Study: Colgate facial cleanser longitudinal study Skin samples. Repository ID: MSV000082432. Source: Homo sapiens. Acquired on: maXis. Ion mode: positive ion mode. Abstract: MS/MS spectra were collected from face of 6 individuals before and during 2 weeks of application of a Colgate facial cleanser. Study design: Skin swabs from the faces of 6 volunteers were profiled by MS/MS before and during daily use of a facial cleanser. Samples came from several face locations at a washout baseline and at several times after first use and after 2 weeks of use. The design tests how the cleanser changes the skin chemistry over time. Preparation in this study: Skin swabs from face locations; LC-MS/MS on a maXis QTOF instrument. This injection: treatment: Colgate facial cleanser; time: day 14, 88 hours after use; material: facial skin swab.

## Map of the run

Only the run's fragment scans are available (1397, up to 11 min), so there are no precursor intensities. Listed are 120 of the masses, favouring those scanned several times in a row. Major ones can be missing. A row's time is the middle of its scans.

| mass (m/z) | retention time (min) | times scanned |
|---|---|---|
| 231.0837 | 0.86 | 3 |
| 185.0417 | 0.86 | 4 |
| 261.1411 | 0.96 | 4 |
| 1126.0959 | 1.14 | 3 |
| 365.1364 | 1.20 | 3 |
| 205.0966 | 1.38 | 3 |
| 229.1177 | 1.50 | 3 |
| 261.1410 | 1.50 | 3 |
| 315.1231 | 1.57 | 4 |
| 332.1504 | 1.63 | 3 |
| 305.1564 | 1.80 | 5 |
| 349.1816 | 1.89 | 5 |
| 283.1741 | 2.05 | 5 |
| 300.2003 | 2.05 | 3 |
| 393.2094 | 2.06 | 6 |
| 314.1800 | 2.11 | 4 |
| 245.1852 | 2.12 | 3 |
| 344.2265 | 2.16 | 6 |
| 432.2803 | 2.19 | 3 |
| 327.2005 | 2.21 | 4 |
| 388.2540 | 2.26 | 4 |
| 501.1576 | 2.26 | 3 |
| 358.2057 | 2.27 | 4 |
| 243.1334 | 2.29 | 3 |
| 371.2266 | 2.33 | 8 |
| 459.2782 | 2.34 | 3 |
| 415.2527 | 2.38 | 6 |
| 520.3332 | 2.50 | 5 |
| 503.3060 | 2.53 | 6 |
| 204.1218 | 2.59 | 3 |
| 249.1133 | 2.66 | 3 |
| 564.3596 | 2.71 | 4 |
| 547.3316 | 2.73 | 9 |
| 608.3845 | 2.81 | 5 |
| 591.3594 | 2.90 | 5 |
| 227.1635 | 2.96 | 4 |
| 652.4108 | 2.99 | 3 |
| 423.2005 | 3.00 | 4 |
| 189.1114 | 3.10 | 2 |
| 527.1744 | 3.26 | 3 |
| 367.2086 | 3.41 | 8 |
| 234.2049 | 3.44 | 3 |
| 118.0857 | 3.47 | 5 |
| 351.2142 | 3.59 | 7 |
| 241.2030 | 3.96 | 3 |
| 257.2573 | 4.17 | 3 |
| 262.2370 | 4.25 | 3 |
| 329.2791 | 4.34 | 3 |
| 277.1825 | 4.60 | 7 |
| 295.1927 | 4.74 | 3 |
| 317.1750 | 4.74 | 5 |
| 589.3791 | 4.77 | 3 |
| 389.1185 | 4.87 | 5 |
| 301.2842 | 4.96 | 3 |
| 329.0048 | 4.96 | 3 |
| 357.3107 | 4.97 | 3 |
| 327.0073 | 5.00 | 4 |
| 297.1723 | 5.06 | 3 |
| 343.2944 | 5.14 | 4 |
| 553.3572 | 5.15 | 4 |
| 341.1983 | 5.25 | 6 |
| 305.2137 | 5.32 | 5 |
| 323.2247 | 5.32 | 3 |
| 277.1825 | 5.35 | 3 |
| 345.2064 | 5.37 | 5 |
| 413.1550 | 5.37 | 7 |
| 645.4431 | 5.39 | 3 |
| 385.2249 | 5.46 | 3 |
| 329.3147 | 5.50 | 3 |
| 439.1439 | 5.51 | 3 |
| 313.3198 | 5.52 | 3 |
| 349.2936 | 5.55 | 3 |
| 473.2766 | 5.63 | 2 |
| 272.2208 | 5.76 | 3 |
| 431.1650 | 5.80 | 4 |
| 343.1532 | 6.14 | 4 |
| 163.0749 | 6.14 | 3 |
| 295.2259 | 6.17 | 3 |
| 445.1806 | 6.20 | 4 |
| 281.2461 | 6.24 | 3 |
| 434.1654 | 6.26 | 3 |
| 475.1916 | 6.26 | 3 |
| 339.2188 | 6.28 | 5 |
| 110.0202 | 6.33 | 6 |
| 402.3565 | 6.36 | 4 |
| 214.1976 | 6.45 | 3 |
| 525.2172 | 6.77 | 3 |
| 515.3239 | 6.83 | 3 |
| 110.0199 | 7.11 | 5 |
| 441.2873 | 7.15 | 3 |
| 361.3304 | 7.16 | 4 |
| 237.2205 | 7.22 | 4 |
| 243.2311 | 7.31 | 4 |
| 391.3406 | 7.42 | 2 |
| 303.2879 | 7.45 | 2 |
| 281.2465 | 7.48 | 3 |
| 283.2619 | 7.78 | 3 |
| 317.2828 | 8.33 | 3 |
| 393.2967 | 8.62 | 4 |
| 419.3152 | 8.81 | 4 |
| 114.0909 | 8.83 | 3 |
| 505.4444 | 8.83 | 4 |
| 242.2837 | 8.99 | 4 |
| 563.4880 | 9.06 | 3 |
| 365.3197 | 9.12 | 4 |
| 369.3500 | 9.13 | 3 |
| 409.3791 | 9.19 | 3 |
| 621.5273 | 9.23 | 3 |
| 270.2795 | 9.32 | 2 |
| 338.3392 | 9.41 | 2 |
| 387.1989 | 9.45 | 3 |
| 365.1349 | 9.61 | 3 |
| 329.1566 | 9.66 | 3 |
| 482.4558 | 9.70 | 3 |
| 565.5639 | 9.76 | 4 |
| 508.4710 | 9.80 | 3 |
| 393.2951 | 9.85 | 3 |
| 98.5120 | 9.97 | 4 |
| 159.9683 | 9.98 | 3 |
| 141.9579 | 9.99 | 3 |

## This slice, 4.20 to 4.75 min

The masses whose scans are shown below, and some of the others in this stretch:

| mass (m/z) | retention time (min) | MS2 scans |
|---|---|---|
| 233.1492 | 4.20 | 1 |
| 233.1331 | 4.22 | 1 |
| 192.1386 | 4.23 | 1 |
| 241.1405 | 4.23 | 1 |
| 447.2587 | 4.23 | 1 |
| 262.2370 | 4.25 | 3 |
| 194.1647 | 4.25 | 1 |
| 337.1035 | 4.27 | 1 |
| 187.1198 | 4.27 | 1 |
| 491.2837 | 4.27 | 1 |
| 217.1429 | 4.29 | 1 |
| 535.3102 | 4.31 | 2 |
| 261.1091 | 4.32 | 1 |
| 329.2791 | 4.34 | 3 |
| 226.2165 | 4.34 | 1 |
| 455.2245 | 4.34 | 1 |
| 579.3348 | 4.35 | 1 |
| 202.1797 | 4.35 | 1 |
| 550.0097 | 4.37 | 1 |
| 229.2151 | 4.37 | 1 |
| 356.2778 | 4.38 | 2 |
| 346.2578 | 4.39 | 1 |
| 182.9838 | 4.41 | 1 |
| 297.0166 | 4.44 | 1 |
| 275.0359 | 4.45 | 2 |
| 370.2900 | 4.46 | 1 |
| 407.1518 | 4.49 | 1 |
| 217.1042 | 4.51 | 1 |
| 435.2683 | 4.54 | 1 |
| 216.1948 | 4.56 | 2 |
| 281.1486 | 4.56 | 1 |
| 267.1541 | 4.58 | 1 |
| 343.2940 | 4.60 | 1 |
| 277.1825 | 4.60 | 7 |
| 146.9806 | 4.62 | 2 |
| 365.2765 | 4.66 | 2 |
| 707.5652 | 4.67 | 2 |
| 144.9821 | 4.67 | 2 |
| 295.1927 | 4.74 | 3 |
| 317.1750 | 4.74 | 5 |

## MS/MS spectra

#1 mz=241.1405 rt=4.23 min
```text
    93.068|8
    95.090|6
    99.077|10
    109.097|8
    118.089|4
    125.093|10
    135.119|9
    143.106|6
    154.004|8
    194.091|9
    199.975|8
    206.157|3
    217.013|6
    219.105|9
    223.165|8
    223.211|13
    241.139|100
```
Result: Composition C11H22NaO4+; not identified further. Another ion of the same compound would help confirm this.

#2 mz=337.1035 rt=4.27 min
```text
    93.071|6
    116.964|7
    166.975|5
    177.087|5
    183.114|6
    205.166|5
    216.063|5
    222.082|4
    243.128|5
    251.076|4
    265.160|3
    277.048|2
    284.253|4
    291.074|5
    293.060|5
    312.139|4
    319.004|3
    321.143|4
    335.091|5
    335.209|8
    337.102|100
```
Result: Tentative composition C18H18NaO5+. Another ion of the same compound would help confirm this.

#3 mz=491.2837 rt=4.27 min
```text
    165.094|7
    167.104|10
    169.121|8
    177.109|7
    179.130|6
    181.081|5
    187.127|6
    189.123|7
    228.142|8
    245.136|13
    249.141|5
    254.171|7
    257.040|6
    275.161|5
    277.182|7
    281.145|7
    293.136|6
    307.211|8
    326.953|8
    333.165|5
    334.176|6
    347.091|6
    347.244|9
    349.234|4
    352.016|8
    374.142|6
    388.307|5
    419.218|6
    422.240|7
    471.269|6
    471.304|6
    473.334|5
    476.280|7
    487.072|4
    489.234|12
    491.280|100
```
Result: Tentative composition C22H44NaO10+. Another ion of the same compound would help confirm this.

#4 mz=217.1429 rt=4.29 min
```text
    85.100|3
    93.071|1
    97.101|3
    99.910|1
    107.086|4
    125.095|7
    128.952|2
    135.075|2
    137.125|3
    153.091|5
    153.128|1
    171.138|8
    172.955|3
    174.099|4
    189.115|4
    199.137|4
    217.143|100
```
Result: Ion C11H21O4+, likely [M+H]+ of C11H20O4; structure open. A better scan would help confirm this. Estimated probability 0.91.
Ranked candidates for C11H20O4 [M+H]+:
azelaic acid monoethyl ester, CCOC(=O)CCCCCCCC(=O)O 0.32
something else 0.68
Assigned peaks:
93.071 C7H9+
97.101 C7H13+ loss of C4H8O4
107.086 C8H11+
125.095 C8H13O+ loss of C3H8O3
153.091 C9H13O2+
153.128 C10H17O+ loss of CH2O2 + H2O
171.138 C10H19O2+ loss of CH2O2
217.143 C11H21O4+ precursor

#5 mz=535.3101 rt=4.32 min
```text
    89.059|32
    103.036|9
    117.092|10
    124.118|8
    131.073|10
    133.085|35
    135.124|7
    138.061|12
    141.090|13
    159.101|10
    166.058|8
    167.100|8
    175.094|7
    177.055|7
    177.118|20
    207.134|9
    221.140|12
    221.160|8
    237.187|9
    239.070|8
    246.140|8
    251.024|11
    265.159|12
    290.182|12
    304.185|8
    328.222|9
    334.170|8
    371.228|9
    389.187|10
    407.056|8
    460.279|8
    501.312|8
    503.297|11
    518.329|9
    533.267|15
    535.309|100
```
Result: Tentative composition C24H48NaO11+. Another ion of the same compound would help confirm this.

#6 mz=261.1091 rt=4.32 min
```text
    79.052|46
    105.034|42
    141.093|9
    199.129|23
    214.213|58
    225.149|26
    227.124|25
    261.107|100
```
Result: Composition C13H18NaO4+; not identified further. Another ion of the same compound would help confirm this.

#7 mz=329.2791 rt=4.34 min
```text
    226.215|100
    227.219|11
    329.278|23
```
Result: Composition C18H37N2O3+; not identified further. Estimated probability 0.99.
Assigned peaks:
226.215 C14H28NO+ loss of C4H9NO2
329.278 C18H37N2O3+ precursor

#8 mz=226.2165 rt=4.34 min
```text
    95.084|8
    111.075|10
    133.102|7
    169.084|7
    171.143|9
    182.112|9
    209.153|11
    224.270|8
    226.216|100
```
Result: Tentative composition C14H28NO+. A better scan would help confirm this.

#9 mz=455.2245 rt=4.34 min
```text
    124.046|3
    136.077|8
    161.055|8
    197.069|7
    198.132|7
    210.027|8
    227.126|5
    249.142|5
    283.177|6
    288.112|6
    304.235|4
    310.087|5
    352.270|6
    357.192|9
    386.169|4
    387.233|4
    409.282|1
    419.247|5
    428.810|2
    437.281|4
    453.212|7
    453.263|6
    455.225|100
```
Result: Tentative composition C21H36NaO9+. Another ion of the same compound would help confirm this.

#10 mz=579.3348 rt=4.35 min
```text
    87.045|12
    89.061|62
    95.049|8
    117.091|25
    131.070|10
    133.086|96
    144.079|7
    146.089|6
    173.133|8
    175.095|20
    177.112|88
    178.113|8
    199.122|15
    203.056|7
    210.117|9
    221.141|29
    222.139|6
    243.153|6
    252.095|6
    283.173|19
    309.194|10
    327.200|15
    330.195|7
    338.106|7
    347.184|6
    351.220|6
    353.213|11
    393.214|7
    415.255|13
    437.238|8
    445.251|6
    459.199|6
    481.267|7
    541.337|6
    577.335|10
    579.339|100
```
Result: Tentative composition C28H51O12+. Estimated probability 0.63.
Assigned peaks:
89.061 C4H9O2+
95.049 C6H7O+
117.091 C6H13O2+
131.070 C6H11O3+
133.086 C6H13O3+
173.133 C13H17+
175.095 C8H15O4+
177.112 C8H17O4+
203.056 C8H11O6+
283.173 C12H27O7+
327.200 C14H31O8+
393.214 C18H33O9+ loss of C10H18O3
415.255 C18H39O10+ loss of C10H12O2
437.238 C20H37O10+ loss of C8H14O2
481.267 C22H41O11+ loss of C6H10O

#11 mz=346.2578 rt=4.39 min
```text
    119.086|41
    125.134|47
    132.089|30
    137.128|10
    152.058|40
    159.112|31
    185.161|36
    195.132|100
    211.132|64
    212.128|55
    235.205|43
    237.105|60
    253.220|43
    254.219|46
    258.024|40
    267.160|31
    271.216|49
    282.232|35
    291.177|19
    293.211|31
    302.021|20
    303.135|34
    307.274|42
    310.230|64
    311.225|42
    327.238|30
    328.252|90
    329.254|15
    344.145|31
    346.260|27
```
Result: Composition C18H36NO5+; not identified further. A better scan would help confirm this. Much of the strong signal is not assigned to this ion.

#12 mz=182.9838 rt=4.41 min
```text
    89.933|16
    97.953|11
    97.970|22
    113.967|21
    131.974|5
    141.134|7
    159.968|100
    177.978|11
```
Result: Reads as inorganic or metal-containing ion. Estimated probability 0.80.

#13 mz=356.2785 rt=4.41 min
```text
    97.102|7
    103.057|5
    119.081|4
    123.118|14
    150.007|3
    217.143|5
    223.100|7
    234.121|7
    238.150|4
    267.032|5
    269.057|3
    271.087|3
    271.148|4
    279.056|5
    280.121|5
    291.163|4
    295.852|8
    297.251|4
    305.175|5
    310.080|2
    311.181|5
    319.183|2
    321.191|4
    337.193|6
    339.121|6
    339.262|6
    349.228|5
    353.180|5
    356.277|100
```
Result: Tentative composition C20H38NO4+.

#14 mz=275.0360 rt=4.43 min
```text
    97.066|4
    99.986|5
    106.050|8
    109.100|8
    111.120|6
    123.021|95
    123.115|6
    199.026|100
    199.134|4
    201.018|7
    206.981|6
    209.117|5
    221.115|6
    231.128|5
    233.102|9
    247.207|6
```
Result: Tentative composition C9H18Cl2O3P+. A better scan would help confirm this.

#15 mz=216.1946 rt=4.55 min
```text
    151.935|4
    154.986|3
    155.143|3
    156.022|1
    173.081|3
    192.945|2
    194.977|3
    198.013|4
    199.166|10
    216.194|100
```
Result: Tentative composition C12H26NO2+.

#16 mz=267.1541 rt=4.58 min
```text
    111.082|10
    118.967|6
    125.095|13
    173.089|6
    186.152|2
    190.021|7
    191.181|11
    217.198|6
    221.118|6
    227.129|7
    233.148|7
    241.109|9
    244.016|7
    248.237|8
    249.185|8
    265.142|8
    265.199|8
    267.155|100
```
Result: Tentative composition C13H24NaO4+. A better scan would help confirm this.

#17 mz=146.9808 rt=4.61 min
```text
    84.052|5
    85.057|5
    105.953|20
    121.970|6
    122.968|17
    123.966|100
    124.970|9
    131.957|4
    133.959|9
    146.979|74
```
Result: Reads as inorganic or metal-containing ion. Estimated probability 0.80.

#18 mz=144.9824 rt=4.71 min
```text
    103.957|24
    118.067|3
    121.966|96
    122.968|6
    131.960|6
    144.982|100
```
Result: Reads as inorganic or metal-containing ion. Estimated probability 0.80.

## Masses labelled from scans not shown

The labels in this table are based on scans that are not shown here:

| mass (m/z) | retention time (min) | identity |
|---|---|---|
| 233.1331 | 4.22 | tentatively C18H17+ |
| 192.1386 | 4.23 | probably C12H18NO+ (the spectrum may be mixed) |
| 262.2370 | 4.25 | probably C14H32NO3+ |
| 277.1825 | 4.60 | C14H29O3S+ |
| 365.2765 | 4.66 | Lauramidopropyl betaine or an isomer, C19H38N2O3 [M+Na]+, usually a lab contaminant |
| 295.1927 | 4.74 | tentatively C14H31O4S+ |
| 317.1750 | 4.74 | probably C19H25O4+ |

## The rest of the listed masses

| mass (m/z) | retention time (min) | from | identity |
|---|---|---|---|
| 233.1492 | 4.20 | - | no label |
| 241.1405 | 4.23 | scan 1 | probably C11H22NaO4+ |
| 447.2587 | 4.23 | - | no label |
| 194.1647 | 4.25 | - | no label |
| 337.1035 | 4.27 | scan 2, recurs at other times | tentatively C18H18NaO5+ (perhaps background, or a peak's tail) |
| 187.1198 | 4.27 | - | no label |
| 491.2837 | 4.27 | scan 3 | tentatively C22H44NaO10+ |
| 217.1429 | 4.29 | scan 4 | probably C11H20O4 [M+H]+ |
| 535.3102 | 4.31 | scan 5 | tentatively C24H48NaO11+ |
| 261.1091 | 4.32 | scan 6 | probably C13H18NaO4+ |
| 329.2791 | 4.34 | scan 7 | C18H37N2O3+ |
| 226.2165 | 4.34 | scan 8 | tentatively C14H28NO+ |
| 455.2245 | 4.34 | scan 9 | tentatively C21H36NaO9+ |
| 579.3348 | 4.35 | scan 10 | tentatively C28H51O12+ |
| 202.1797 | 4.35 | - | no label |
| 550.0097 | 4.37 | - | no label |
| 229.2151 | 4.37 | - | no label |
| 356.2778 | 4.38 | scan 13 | tentatively C20H38NO4+ |
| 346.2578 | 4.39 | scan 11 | probably C18H36NO5+ (the spectrum may be mixed) |
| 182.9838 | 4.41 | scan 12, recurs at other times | probably an inorganic or metal-containing ion (perhaps background, or a peak's tail) |
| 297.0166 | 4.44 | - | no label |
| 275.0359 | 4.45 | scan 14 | tentatively C9H18Cl2O3P+ |
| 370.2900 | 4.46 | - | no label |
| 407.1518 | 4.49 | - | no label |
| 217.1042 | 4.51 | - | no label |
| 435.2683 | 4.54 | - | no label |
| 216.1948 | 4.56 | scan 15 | tentatively C12H26NO2+ |
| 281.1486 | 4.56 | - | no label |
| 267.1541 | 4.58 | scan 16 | tentatively C13H24NaO4+ |
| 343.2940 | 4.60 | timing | probably [M+H]+ of the molecule that gives 365.2765 (Lauramidopropyl betaine or an isomer), usually a lab contaminant |
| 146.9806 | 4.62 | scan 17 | probably an inorganic or metal-containing ion |
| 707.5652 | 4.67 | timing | probably [2M+Na]+ of the molecule that gives 365.2765 (Lauramidopropyl betaine or an isomer), usually a lab contaminant |
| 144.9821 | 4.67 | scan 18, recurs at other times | probably an inorganic or metal-containing ion (perhaps background, or a peak's tail) |

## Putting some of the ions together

- At 4.66 min, 3 masses probably come from one molecule, Lauramidopropyl betaine or an isomer (C19H38N2O3), usually a lab contaminant: 365.2765 [M+Na]+, 343.2940 [M+H]+ and 707.5652 [2M+Na]+.